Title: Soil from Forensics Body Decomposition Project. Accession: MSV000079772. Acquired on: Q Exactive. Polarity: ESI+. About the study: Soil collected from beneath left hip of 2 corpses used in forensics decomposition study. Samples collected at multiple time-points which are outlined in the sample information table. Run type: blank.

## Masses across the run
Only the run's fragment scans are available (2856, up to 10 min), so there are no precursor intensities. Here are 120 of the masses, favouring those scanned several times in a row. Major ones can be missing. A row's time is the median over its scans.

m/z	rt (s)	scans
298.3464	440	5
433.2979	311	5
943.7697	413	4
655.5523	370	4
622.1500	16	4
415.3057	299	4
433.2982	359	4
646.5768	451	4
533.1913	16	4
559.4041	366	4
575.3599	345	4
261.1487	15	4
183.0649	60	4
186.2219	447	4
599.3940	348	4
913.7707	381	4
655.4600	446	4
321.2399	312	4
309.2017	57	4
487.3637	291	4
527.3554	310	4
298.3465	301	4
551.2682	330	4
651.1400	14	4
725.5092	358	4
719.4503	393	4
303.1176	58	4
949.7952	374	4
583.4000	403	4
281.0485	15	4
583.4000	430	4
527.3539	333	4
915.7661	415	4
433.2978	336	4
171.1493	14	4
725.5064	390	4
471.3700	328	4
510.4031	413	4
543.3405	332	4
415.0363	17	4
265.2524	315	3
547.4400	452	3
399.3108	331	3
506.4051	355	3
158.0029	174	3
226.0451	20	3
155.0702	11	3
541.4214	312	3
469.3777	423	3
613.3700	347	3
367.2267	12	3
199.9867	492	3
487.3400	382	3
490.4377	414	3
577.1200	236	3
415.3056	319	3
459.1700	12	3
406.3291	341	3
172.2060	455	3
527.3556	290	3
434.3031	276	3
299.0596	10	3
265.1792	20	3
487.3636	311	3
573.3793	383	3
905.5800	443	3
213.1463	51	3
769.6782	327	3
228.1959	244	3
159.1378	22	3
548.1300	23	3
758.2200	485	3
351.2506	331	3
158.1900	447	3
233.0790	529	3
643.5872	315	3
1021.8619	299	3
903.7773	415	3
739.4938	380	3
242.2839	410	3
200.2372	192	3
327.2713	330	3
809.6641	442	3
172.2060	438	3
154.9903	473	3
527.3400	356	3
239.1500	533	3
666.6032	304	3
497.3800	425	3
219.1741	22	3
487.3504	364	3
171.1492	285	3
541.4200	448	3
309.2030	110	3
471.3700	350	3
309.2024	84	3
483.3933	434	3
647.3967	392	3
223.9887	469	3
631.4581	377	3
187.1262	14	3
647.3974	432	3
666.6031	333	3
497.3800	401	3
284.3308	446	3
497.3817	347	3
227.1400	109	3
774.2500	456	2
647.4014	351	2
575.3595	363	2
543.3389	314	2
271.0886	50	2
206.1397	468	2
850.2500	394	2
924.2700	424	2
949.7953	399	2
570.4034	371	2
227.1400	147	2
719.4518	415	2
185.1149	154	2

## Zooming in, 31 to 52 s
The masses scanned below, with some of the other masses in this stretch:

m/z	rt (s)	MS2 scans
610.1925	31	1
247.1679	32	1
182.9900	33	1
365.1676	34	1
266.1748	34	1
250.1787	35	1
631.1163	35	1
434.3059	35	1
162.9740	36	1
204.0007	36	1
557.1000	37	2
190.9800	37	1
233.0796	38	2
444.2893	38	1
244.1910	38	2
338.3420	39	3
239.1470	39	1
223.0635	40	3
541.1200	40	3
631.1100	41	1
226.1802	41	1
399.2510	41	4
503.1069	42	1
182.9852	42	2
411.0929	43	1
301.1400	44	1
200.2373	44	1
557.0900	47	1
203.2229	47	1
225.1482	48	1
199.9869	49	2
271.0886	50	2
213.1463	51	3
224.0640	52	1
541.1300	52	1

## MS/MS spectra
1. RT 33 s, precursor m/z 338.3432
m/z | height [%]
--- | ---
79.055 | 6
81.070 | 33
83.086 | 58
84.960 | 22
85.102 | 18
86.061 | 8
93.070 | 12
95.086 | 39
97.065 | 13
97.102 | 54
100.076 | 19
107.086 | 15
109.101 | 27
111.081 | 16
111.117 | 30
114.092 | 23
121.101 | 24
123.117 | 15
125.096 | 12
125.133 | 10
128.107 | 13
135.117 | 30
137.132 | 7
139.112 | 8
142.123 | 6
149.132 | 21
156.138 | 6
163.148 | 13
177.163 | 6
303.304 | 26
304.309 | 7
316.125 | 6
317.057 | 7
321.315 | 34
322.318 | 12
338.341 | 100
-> C22H44NO+; most likely C22H43NO as [M+H]+. No structure assigned. Estimated probability 0.96.
Assigned peaks:
  81.070 = C6H9+
  83.086 = C6H11+
  85.102 = C6H13+
  86.061 = C4H8NO+
  93.070 = C7H9+
  95.086 = C7H11+
  97.065 = C6H9O+
  97.102 = C7H13+
  100.076 = C5H10NO+
  107.086 = C8H11+
  109.101 = C8H13+
  111.081 = C7H11O+
  111.117 = C8H15+
  114.092 = C6H12NO+
  121.101 = C9H13+
  123.117 = C9H15+
  125.096 = C8H13O+
  125.133 = C9H17+
  128.107 = C7H14NO+
  135.117 = C10H15+
  137.132 = C10H17+
  139.112 = C9H15O+
  142.123 = C8H16NO+
  149.132 = C11H17+
  156.138 = C9H18NO+
  163.148 = C12H19+
  177.163 = C13H21+
  303.304 = C22H39+ loss of H2O + NH3
  321.315 = C22H41O+ loss of NH3
  338.341 = C22H44NO+ precursor

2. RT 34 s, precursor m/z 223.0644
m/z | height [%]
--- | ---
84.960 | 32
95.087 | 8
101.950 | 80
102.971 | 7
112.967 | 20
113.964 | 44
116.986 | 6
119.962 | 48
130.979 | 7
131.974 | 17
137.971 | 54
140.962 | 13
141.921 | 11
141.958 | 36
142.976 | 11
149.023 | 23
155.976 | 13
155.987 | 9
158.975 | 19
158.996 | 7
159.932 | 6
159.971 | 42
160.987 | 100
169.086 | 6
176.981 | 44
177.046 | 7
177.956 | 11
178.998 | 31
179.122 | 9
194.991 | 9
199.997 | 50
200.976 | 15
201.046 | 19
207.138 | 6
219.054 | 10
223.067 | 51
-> Not annotated.

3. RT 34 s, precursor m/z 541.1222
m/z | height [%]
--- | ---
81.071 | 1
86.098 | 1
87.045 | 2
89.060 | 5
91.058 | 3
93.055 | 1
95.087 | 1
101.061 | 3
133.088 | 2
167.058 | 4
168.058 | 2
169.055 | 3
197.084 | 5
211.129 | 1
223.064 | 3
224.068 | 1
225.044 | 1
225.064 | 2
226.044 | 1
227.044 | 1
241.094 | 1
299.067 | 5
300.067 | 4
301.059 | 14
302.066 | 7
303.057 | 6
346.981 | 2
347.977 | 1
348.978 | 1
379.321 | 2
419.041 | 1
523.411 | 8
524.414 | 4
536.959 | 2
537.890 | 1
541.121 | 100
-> Fragments with one fitting formula: 93.055 C3H9O3+, 89.060 C4H9O2+, 81.071 C6H9+.

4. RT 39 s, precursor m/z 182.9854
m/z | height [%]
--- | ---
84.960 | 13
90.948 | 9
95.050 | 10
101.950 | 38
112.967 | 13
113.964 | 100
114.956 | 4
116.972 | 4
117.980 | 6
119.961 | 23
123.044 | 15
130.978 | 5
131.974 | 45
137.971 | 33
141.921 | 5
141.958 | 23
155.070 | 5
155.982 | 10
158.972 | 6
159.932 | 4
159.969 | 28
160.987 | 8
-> Reads as inorganic or metal-containing ion. Estimated probability 0.80.

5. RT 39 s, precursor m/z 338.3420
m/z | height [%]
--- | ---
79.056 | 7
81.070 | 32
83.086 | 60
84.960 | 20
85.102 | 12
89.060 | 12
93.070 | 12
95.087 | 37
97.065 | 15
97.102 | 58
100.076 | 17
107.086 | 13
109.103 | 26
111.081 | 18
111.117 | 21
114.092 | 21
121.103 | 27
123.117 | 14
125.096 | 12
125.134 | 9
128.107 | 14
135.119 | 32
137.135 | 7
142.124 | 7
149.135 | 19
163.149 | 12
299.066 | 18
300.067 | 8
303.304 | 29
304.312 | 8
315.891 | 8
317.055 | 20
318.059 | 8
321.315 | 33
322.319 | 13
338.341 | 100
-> C22H44NO+; most likely C22H43NO as [M+H]+. No structure assigned. Estimated probability 0.94. Likely class: Fatty Acyls.
Assigned peaks:
  81.070 = C6H9+
  83.086 = C6H11+
  85.102 = C6H13+
  93.070 = C7H9+
  97.065 = C6H9O+
  97.102 = C7H13+
  100.076 = C5H10NO+
  107.086 = C8H11+
  111.081 = C7H11O+
  111.117 = C8H15+
  114.092 = C6H12NO+
  123.117 = C9H15+
  125.096 = C8H13O+
  128.107 = C7H14NO+
  163.149 = C12H19+
  303.304 = C22H39+ loss of H2O + NH3
  321.315 = C22H41O+ loss of NH3
  338.341 = C22H44NO+ precursor

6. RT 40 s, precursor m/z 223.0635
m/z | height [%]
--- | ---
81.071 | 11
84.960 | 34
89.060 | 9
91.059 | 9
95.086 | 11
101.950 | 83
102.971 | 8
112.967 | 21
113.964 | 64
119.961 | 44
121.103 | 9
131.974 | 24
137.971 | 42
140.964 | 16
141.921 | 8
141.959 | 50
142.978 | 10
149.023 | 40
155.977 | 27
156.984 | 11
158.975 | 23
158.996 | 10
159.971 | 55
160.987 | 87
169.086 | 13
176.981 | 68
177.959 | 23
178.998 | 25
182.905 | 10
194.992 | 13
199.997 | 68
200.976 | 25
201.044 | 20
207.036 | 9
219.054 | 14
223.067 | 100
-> Fragments with one fitting formula: 95.086 C7H11+, 89.060 C4H9O2+, 81.071 C6H9+.

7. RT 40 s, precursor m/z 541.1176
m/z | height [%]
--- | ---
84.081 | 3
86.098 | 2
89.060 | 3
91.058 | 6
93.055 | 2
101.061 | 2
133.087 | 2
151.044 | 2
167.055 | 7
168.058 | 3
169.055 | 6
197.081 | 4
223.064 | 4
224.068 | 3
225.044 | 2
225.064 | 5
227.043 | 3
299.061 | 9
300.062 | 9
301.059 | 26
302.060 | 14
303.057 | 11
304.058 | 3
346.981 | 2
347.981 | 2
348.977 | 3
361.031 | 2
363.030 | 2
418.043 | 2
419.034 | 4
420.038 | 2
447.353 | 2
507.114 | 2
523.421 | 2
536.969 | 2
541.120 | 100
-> Fragments with one fitting formula: 93.055 C3H9O3+, 89.060 C4H9O2+, 84.081 C5H10N+.

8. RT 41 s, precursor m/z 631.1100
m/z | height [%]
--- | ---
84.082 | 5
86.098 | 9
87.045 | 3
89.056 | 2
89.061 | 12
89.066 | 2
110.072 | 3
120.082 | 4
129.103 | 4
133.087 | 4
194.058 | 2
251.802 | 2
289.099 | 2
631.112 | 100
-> Fragments with one fitting formula: 133.087 C6H13O3+, 87.045 C4H7O2+, 84.082 C5H10N+.

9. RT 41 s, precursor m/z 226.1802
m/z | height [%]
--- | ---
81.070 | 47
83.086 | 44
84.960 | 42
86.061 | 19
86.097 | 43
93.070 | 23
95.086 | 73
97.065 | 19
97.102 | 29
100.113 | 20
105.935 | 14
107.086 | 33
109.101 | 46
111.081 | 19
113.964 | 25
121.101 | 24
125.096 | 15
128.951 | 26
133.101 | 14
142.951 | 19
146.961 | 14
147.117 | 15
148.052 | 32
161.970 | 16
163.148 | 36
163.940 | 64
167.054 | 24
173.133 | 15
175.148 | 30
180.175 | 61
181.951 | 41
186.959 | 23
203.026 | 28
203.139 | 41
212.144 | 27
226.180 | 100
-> The ion is C13H24NO2+. Estimated probability 0.99.
Assigned peaks:
  81.070 = C6H9+
  83.086 = C6H11+
  93.070 = C7H9+
  95.086 = C7H11+
  97.065 = C6H9O+
  97.102 = C7H13+
  107.086 = C8H11+
  109.101 = C8H13+
  111.081 = C7H11O+
  121.101 = C9H13+
  125.096 = C8H13O+
  133.101 = C10H13+
  147.117 = C11H15+
  163.148 = C12H19+ loss of CH5NO2
  173.133 = C13H17+ loss of 2 H2O + NH3
  180.175 = C12H22N+ loss of CH2O2
  226.180 = C13H24NO2+ precursor

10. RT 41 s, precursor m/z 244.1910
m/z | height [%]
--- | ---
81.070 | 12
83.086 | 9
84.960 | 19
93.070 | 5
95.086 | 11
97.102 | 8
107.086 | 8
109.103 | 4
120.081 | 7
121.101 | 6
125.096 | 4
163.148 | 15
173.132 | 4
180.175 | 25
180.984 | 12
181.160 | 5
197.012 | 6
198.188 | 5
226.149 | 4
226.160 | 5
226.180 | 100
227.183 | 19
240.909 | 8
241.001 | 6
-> [M+H]+ of C13H25NO3. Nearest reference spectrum N-Undecanoylglycine, CCCCCCCCCCC(=O)NCC(=O)O; the fit is partial, so an isomer is as likely. Branching and double-bond position are not determined by this spectrum.
Assigned peaks:
  81.070 = C6H9+
  83.086 = C6H11+
  95.086 = C7H11+
  97.102 = C7H13+
  107.086 = C8H11+
  121.101 = C9H13+
  163.148 = C12H19+
  173.132 = C13H17+
  180.175 = C12H22N+ loss of CH2O2 + H2O
  181.160 = C12H21O+ loss of CH5NO2
  226.180 = C13H24NO2+ loss of H2O

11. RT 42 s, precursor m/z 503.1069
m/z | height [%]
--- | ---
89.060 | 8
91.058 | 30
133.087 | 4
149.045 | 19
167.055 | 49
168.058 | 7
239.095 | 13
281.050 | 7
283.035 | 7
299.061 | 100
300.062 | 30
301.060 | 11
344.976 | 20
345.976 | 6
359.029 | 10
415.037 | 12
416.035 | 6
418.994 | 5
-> Reads as siloxane background ion. Estimated probability 0.95.

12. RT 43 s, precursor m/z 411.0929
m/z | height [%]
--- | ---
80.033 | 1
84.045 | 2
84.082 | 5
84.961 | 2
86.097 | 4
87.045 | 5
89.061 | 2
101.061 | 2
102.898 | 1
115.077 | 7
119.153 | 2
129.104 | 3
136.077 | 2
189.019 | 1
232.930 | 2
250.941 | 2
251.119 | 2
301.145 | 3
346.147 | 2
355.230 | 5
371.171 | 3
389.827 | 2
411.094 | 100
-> Fragments with one fitting formula: 136.077 C8H10NO+, 101.061 C5H9O2+, 86.097 C5H12N+, 84.082 C5H10N+.

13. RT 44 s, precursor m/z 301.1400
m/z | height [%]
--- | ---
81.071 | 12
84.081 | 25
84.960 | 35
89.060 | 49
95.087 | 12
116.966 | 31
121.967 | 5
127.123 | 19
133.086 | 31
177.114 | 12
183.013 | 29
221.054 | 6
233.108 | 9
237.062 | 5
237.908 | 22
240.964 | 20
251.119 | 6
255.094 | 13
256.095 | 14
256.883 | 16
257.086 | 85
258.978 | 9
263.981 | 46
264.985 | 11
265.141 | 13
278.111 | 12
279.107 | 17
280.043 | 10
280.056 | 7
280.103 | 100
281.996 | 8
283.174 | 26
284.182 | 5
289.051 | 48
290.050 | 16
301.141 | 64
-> Fragments with one fitting formula: 127.123 C7H15N2+, 89.060 C4H9O2+, 84.081 C5H10N+.

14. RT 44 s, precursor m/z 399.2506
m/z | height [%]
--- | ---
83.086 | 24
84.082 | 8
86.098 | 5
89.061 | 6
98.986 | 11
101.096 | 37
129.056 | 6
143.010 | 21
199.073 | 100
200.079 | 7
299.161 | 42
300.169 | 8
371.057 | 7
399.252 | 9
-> [M+H]+ of C18H39O7P; probably Tri(butoxyethyl)phosphate, CCCCOCCOP(=O)(OCCOCCCC)OCCOCCCC or a near isomer. Estimated probability 0.87.
Candidates for C18H39O7P [M+H]+, with the chance of each:
  0.44 Tri(butoxyethyl)phosphate, CCCCOCCOP(=O)(OCCOCCCC)OCCOCCCC
  0.56 not listed
Assigned peaks:
  83.086 = C6H11+
  101.096 = C6H13O+
  143.010 = C2H8O5P+
  199.073 = C6H16O5P+
  299.161 = C12H28O6P+
  399.252 = C18H40O7P+ precursor

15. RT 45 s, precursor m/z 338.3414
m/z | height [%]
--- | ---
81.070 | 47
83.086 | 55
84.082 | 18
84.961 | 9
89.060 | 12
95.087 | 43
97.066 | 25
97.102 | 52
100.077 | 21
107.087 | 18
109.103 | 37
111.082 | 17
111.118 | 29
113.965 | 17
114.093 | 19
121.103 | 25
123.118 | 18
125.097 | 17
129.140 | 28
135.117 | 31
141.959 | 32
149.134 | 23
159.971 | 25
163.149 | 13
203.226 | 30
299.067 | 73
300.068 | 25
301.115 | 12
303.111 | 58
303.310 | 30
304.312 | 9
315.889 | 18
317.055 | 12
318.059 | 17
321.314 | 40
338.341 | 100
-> The ion is C22H44NO+.

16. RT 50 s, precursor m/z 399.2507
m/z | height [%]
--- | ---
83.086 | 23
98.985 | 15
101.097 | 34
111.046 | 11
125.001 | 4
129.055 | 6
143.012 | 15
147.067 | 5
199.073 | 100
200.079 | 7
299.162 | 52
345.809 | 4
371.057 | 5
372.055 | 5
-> Fragments with one fitting formula: 129.055 C6H9O3+, 101.097 C6H13O+, 83.086 C6H11+. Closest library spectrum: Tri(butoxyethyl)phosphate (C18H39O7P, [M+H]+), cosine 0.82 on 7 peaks; too weak to name it.

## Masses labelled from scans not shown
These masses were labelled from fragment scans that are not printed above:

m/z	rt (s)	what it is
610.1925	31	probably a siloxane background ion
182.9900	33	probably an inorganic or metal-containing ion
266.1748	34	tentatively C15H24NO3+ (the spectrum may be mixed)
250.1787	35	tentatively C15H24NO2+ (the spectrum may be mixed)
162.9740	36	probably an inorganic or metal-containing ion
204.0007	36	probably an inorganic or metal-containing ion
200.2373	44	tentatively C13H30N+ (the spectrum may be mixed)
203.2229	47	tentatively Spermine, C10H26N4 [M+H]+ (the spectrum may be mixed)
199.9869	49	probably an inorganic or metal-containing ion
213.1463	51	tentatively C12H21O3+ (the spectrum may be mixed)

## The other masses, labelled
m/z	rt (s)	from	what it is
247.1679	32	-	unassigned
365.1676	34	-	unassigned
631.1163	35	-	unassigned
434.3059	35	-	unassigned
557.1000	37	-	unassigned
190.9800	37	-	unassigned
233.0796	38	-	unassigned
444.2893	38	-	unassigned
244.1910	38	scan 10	tentatively N-Undecanoylglycine or an isomer, C13H25NO3 [M+H]+
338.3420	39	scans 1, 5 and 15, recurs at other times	probably C22H43NO [M+H]+ (perhaps background, or a peak's tail)
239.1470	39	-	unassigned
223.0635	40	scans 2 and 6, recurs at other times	unassigned (perhaps background, or a peak's tail)
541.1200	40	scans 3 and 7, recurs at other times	unassigned (perhaps background, or a peak's tail)
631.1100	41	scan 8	unassigned
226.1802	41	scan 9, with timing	probably [M+H-H2O]+ of the molecule that gives 244.1910 (tentatively N-Undecanoylglycine or an isomer)
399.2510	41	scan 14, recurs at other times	likely Tri(butoxyethyl)phosphate or an isomer, C18H39O7P [M+H]+, usually a lab contaminant (perhaps background, or a peak's tail)
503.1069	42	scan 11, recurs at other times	probably a siloxane background ion (perhaps background, or a peak's tail)
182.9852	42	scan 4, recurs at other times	probably an inorganic or metal-containing ion (perhaps background, or a peak's tail)
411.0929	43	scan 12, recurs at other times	unassigned (perhaps background, or a peak's tail)
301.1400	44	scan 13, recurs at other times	unassigned (perhaps background, or a peak's tail)
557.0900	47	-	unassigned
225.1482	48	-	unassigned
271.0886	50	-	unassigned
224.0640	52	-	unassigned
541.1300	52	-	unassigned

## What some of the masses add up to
- At 38 s, 2 masses probably come from one molecule, tentatively N-Undecanoylglycine or an isomer (C13H25NO3): 244.1910 [M+H]+ and 226.1802 [M+H-H2O]+.